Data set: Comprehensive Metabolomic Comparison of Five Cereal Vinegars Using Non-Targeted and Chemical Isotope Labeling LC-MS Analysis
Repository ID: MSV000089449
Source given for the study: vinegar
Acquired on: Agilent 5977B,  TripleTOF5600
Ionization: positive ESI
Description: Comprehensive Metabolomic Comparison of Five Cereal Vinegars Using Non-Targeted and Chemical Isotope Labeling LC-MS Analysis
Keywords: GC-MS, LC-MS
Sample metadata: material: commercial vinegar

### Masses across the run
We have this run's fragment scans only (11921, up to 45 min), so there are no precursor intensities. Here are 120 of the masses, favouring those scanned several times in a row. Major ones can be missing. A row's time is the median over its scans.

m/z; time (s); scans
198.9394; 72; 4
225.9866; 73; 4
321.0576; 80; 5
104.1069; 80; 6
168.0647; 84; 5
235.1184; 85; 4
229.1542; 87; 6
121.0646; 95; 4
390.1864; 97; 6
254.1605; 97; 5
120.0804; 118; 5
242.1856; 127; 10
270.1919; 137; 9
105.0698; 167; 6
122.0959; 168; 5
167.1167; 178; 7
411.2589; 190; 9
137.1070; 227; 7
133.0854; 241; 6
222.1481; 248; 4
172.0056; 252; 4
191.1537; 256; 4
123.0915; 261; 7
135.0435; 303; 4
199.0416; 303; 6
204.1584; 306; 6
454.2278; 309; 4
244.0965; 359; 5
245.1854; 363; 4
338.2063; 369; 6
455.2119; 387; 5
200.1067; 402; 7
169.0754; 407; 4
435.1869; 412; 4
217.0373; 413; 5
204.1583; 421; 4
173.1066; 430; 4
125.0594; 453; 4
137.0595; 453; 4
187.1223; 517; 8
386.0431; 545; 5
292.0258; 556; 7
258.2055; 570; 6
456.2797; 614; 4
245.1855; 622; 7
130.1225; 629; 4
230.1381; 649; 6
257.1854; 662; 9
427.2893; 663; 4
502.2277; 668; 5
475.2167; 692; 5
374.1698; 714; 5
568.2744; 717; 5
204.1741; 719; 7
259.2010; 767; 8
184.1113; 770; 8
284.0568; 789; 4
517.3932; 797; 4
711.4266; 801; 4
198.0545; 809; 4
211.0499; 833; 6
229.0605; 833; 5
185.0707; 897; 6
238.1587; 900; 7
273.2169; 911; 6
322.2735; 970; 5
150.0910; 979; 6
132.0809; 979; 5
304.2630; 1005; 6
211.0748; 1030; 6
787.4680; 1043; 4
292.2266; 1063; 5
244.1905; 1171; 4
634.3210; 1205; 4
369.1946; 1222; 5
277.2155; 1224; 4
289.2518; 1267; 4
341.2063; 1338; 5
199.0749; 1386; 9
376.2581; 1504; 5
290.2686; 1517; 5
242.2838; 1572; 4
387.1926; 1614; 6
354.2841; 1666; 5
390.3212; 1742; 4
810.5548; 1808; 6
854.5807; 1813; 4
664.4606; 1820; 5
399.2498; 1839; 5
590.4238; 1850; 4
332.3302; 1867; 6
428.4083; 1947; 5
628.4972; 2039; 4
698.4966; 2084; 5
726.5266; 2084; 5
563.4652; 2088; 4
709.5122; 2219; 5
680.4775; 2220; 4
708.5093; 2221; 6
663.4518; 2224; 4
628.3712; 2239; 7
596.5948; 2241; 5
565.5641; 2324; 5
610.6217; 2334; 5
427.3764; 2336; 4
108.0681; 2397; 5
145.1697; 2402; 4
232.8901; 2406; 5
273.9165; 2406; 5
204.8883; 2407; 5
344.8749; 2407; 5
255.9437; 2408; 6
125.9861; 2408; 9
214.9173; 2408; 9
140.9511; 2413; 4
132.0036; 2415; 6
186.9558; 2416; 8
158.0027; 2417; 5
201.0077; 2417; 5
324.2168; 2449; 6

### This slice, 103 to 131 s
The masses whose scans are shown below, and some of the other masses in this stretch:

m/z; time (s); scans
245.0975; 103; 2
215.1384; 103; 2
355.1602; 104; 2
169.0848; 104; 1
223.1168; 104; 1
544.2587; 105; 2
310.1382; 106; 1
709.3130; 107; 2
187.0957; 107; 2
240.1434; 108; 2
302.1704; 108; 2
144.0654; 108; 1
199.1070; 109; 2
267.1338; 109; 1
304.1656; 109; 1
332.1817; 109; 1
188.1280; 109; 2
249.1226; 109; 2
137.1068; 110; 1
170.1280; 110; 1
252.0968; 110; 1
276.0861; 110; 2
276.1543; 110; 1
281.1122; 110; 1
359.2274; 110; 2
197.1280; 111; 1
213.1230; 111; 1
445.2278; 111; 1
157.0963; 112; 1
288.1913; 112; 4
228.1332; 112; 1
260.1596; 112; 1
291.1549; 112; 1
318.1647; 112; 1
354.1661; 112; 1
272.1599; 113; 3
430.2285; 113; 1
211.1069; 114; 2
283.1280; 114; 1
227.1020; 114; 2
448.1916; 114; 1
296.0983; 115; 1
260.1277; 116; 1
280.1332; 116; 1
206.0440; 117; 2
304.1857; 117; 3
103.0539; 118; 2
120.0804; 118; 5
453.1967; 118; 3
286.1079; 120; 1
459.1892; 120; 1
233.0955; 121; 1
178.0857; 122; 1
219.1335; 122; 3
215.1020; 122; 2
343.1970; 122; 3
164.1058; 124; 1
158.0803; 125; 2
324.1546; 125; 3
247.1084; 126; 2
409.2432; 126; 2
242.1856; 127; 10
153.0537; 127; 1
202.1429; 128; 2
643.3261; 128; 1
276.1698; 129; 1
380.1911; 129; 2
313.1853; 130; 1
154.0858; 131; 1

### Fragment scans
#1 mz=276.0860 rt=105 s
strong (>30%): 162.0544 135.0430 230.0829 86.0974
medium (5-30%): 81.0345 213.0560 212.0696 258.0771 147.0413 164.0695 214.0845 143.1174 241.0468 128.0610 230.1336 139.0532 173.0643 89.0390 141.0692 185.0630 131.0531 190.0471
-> Ion C14H14NO5+, likely [M+H]+ of C14H13NO5; structure open.
Assigned peaks:
81.0345 C5H5O+
89.0390 C7H5+
128.0610 C10H8+•
135.0430 C8H7O2+
139.0532 C11H7+
141.0692 C11H9+
162.0544 C9H8NO2+
212.0696 C13H10NO2+
213.0560 C13H9O3+
230.0829 C13H12NO3+
258.0771 C14H12NO4+

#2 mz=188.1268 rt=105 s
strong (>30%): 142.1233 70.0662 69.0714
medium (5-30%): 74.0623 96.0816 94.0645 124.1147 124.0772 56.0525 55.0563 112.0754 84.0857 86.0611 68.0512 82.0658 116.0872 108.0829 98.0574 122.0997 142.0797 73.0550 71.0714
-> Ion C9H18NO3+, likely [M+H]+ of C9H17NO3; structure open.
Assigned peaks:
70.0662 C4H8N+
82.0658 C5H8N+
86.0611 C4H8NO+
94.0645 C6H8N+
96.0816 C6H10N+
112.0754 C6H10NO+
142.1233 C8H16NO+
Chance of each structure for C9H17NO3 [M+H]+:
0.10 2-Butenyl-4-methyl-threonine, CC=CCC(C)C(O)C(N)C(=O)O
0.90 none of these

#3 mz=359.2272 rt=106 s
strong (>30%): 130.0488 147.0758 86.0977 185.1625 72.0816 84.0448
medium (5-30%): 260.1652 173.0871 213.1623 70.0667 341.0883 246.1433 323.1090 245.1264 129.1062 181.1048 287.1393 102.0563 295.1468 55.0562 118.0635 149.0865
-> The ion is C16H31N4O5+. This ion alone may not settle the call.
Assigned peaks:
72.0816 C4H10N+
84.0448 C4H6NO+
147.0758 C5H11N2O3+
246.1433 C10H20N3O4+
260.1652 C14H20N4O+•

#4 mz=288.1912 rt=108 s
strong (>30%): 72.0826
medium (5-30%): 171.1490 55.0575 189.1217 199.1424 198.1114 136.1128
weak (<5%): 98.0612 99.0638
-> The ion is C13H26N3O4+. A better scan would help confirm this. Much of the strong signal is not assigned to this ion.

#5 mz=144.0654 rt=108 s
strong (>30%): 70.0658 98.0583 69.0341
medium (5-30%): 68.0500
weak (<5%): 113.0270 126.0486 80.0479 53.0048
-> The ion is C6H10NO3+.
Assigned peaks:
68.0500 C4H6N+
69.0341 C4H5O+
70.0658 C4H8N+
Chance of each structure for C6H9NO3 [M+H]+:
0.18 2-(2-methylprop-2-enoylamino)acetic acid, C=C(C)C(=O)NCC(=O)O
0.08 2-Butenoylglycine, CC=CC(=O)NCC(=O)O
0.74 none of these

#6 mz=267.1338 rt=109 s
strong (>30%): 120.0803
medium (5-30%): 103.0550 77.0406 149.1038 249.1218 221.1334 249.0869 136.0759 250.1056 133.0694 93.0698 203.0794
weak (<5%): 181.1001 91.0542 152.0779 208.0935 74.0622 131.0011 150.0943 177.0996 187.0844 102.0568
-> Ion C13H19N2O4+, likely [M+H]+ of C13H18N2O4; structure open. Likely class: Carboxylic acids and derivatives.
Assigned peaks:
91.0542 C7H7+
93.0698 C7H9+
103.0550 C8H7+
120.0803 C8H10N+
136.0759 C8H10NO+
249.1218 C13H17N2O3+

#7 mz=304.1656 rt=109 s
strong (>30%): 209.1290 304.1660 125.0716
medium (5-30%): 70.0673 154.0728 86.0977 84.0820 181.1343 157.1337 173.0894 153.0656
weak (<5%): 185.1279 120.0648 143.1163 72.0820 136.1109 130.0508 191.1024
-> Tentative composition C16H22N3O3+.
Assigned peaks:
72.0820 C4H10N+
120.0648 C4H10NO3+
125.0716 C6H9N2O+
153.0656 C7H9N2O2+
154.0728 C7H10N2O2+•
157.1337 C8H17N2O+
181.1343 C10H17N2O+
185.1279 C9H17N2O2+
209.1290 C11H17N2O2+
304.1660 C16H22N3O3+ precursor

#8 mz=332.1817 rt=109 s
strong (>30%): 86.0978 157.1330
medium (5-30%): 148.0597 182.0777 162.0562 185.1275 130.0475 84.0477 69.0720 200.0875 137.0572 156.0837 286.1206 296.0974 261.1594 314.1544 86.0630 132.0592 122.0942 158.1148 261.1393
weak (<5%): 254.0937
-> Ion C14H26N3O6+, likely [M+H]+ of C14H25N3O6; structure open.
Assigned peaks:
148.0597 C5H10NO4+
157.1330 C8H17N2O+
162.0562 C9H8NO2+
182.0777 C4H12N3O5+
185.1275 C9H17N2O2+
200.0875 C4H14N3O6+
Chance of each structure for C14H25N3O6 [M+H]+:
0.10 Ile-Ala-Glu, CCC(C)C(N)C(=O)NC(C)C(=O)NC(CCC(=O)O)C(=O)O
0.09 Ala-Ile-Glu, CCC(C)C(NC(=O)C(C)N)C(=O)NC(CCC(=O)O)C(=O)O
0.81 none of these

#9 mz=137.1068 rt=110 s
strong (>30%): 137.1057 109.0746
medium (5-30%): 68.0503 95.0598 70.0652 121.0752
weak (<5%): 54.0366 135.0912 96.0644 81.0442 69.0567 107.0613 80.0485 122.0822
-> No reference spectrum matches. No formula scored well. Precursor loses C3H6 to 95.0598. Fragments with one fitting formula: 135.0912 C8H11N2+, 81.0442 C4H5N2+, 70.0652 C4H8N+, 68.0503 C4H6N+. Possible markers: 70.0652 (proline immonium).

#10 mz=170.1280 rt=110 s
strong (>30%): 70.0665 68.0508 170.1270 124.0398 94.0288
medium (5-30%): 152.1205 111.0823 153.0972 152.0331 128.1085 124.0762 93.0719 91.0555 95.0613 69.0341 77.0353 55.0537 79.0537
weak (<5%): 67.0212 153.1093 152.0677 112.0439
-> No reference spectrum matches. No formula scored well. Fragments with one fitting formula: 124.0762 C7H10NO+, 95.0613 C5H7N2+, 79.0537 C6H7+, 69.0341 C4H5O+, 55.0537 C4H7+.

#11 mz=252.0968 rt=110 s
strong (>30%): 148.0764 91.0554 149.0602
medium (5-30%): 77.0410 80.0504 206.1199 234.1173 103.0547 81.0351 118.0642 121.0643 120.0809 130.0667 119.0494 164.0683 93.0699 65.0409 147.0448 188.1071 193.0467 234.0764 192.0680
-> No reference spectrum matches. Candidate ion formulas, none certain: C11H14N3O4+ 0.50. If right, neutral C11H13N3O4, [M+H]+. If C11H14N3O4+: assigned ions: 149.0602 C9H9O2+, 148.0764 C9H10NO+, 147.0448 C9H7O2+, 121.0643 C8H9O+, 120.0809 C8H10N+, 119.0494 C8H7O+, 118.0642 C8H8N+, 103.0547 C8H7+, 93.0699 C7H9+, 91.0554 C7H7+, 80.0504 C5H6N+.

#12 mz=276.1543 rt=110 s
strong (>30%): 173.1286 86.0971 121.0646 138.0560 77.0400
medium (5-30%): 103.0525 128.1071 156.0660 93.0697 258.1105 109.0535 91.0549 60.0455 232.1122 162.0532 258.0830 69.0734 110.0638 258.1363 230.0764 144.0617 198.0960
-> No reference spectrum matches. Candidate ion formulas, none certain: C11H22N3O5+ 0.13. Fragments with one fitting formula: 93.0697 C7H9+, 91.0549 C7H7+, 86.0971 C5H12N+, 60.0455 C2H6NO+. Possible markers: 91.0549 (benzyl or tropylium), 86.0971 (leucine or isoleucine immonium).

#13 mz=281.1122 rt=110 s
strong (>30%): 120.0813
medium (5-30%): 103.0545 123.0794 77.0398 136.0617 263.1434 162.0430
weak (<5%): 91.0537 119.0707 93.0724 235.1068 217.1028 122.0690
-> [M+H]+ of C13H16N2O5; a weak lead is H-phe-asp-oh, NC(Cc1ccccc1)C(=O)NC(CC(=O)O)C(=O)O or something close to it.
Assigned peaks:
91.0537 C7H7+
103.0545 C8H7+
119.0707 C5H11O3+
120.0813 C8H10N+
235.1068 C12H15N2O3+

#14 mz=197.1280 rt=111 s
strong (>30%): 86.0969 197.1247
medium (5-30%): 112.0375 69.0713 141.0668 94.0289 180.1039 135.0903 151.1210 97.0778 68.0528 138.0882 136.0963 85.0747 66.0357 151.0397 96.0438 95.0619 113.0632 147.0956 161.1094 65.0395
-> The ion is C10H17N2O2+. A better scan would help confirm this.

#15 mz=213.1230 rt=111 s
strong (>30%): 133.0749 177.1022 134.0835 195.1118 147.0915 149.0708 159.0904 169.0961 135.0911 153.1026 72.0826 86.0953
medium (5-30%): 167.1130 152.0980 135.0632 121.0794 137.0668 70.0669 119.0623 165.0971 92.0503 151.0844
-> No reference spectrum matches. No formula scored well. Precursor loses 2 H2O to 177.1022, C2H4O2 to 153.1026. Fragments with one fitting formula: 147.0915 C9H11N2+, 92.0503 C6H6N+.

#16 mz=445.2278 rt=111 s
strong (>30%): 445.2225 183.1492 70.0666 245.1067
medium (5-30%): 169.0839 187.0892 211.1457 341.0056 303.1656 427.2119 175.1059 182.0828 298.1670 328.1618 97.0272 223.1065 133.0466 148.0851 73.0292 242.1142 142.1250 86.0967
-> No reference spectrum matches. No formula scored well. Fragments with one fitting formula: 86.0967 C5H12N+, 73.0292 C3H5O2+. Possible markers: 86.0967 (leucine or isoleucine immonium).

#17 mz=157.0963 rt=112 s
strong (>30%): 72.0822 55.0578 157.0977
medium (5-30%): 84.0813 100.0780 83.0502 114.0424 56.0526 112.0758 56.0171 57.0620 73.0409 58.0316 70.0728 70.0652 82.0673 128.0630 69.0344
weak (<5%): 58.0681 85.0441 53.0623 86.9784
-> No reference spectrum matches. No formula scored well. Precursor loses CH3NO to 112.0758. Fragments with one fitting formula: 84.0813 C5H10N+, 83.0502 C5H7O+, 70.0652 C4H8N+, 69.0344 C4H5O+. Possible markers: 84.0813 (lysine or pipecolate immonium).

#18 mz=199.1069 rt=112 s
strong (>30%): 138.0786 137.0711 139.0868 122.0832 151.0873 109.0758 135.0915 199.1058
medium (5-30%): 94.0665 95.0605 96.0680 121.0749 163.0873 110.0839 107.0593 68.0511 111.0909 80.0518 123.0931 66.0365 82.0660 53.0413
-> Ion C9H15N2O3+, likely [M+H]+ of C9H14N2O3; structure open. Likely class: Diazines.
Assigned peaks:
82.0660 C5H8N+
95.0605 C5H7N2+
109.0758 C6H9N2+
111.0909 C6H11N2+
122.0832 C7H10N2+•
135.0915 C8H11N2+
137.0711 C7H9N2O+
138.0786 C7H10N2O+•
139.0868 C7H11N2O+
151.0873 C8H11N2O+
163.0873 C9H11N2O+
199.1058 C9H15N2O3+ precursor

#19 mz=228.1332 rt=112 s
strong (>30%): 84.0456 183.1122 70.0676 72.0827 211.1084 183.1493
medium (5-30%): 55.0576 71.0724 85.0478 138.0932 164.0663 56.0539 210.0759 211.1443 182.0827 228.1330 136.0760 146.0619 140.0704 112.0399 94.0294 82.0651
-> Tentative composition C10H18N3O3+. This spectrum alone may not be enough to confirm it.

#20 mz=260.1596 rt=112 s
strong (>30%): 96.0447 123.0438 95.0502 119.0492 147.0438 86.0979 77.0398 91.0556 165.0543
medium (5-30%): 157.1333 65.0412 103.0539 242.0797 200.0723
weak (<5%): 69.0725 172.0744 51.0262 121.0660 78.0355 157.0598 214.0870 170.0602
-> Ion C11H22N3O4+, likely [M+H]+ of C11H21N3O4; structure open.
Assigned peaks:
77.0398 C6H5+
95.0502 C6H7O+
96.0447 C5H6NO+
103.0539 C8H7+
119.0492 C8H7O+
123.0438 C7H7O2+
157.1333 C8H17N2O+

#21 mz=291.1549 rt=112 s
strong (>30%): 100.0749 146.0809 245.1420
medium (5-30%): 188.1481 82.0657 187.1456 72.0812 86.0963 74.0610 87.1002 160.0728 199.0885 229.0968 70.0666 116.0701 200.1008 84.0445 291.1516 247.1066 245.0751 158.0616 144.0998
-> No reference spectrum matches. No formula scored well. Fragments with one fitting formula: 146.0809 C6H12NO3+, 116.0701 C5H10NO2+, 86.0963 C5H12N+, 84.0445 C4H6NO+, 82.0657 C5H8N+, 74.0610 C3H8NO+, 72.0812 C4H10N+.

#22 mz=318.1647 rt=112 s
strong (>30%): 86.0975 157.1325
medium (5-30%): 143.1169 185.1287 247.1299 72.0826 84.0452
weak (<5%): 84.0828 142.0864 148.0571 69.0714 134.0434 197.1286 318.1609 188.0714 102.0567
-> Ion C13H24N3O6+, likely [M+H]+ of C13H23N3O6; structure open.
Assigned peaks:
84.0452 C4H6NO+
86.0975 C5H12N+
142.0864 C7H12NO2+
143.1169 C7H15N2O+
157.1325 C8H17N2O+
185.1287 C9H17N2O2+
247.1299 C10H19N2O5+

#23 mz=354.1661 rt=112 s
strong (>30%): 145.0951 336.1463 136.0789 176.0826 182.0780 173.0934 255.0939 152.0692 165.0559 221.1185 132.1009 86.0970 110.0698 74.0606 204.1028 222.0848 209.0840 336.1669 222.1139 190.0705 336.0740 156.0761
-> Elutes with scan 8, and the two masses fit one molecule, C14H25N3O6, as [M+H]+ there and [M+Na]+ here. Without that clue: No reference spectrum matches. No formula scored well. Fragments with one fitting formula: 86.0970 C5H12N+, 74.0606 C3H8NO+. Possible markers: 86.0970 (leucine or isoleucine immonium).

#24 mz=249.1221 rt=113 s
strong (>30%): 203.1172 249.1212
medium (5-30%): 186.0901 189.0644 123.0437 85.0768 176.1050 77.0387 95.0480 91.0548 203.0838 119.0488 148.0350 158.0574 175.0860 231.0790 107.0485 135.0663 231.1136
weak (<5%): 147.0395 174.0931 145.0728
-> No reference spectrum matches. Candidate ion formulas, none certain: C13H17N2O3+ 0.91. If right, neutral C13H16N2O3, [M+H]+. If C13H17N2O3+: fragment formulas: 231.1136 C13H15N2O2+, 203.1172 C12H15N2O+, 175.0860 C10H11N2O+, 123.0437 C7H7O2+, 119.0488 C8H7O+, 107.0485 C7H7O+, 91.0548 C7H7+, 85.0768 C4H9N2+, 77.0387 C6H5+. Precursor loses CH2O2 to 203.1172.

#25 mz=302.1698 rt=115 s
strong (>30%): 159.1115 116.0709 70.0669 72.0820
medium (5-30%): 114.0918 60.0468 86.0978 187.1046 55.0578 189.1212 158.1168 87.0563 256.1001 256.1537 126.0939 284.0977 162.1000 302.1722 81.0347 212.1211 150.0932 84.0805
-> Tentative composition C13H24N3O5+. A better scan would help confirm this.

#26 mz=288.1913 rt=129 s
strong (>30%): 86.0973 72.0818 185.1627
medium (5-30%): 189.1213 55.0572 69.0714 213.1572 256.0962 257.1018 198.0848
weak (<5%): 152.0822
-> Tentative composition C13H26N3O4+. This spectrum alone may not be enough to confirm it.
Assigned peaks:
72.0818 C4H10N+
86.0973 C5H12N+
152.0822 C7H10N3O+
Chance of each structure for C13H25N3O4 [M+H]+:
0.08 COC(=O)C(CC(C)C)NC(=O)C(C)NC(=O)C(C)N (in silico)
0.03 CCC(C)C(NC(=O)C(C)NC(=O)C(C)N)C(=O)OC (in silico)
0.89 none of these

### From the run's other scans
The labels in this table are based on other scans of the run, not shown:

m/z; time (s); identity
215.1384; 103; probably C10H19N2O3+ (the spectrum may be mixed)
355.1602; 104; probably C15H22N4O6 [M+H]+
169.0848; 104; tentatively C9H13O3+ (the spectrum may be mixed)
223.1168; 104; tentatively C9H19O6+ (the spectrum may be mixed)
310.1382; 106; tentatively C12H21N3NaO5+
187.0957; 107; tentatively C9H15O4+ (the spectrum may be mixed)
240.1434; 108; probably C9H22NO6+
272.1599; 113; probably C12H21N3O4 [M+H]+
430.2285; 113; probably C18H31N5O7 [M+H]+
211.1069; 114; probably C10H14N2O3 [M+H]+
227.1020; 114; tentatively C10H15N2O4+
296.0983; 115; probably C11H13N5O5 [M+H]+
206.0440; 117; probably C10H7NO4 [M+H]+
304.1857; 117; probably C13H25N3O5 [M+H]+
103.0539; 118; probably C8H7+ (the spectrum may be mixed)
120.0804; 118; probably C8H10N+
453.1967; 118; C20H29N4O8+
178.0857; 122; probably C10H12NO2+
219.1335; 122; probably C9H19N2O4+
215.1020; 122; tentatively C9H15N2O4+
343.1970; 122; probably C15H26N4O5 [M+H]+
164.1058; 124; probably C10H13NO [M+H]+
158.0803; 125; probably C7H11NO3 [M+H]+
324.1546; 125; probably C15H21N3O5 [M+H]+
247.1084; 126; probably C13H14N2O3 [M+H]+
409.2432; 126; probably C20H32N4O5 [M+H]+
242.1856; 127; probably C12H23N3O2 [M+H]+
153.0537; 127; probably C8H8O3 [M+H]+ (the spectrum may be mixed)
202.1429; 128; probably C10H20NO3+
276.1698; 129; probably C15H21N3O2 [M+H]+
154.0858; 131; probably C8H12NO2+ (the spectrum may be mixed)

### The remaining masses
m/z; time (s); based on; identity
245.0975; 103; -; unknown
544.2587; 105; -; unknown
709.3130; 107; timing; probably [2M+H]+ of the molecule that gives 355.1602 (C15H22N4O6)
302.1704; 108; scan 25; tentatively C13H24N3O5+
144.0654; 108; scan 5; C6H10NO3+
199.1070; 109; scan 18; probably C9H14N2O3 [M+H]+
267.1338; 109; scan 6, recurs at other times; probably C13H18N2O4 [M+H]+ (perhaps background, or a peak's tail)
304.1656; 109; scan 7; tentatively C16H22N3O3+
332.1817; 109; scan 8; probably C14H25N3O6 [M+H]+
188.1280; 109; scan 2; probably C9H17NO3 [M+H]+
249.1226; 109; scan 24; unknown
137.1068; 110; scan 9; unknown
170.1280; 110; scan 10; unknown
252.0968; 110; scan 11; unknown
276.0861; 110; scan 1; probably C14H13NO5 [M+H]+
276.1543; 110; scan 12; unknown
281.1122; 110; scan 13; tentatively H-phe-asp-oh or an isomer, C13H16N2O5 [M+H]+
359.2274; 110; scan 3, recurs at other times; probably C16H31N4O5+ (perhaps background, or a peak's tail)
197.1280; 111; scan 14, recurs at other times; probably C10H17N2O2+ (perhaps background, or a peak's tail)
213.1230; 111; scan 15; unknown
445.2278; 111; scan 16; unknown
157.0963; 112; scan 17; unknown
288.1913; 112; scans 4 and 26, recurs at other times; probably C13H26N3O4+ (the spectrum may be mixed) (perhaps background, or a peak's tail)
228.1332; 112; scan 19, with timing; probably [M+NH4]+ of the molecule that gives 211.1069 (C10H14N2O3)
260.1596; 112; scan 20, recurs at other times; probably C11H21N3O4 [M+H]+ (perhaps background, or a peak's tail)
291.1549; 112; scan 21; unknown
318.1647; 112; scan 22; probably C13H23N3O6 [M+H]+
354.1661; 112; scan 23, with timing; probably [M+Na]+ of the molecule that gives 332.1817 (C14H25N3O6)
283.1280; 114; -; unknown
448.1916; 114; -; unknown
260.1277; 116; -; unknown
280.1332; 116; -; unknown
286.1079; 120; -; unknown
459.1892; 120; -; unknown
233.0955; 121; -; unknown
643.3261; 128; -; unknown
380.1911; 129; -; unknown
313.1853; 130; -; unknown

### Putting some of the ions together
- At 104 s, 2 masses probably come from one molecule, C15H22N4O6: 355.1602 [M+H]+ and 709.3130 [2M+H]+.
- At 109 s, 2 masses probably come from one molecule, C14H25N3O6: 332.1817 [M+H]+ and 354.1661 [M+Na]+.
- At 114 s, 2 masses probably come from one molecule, C10H14N2O3: 211.1069 [M+H]+ and 228.1332 [M+NH4]+.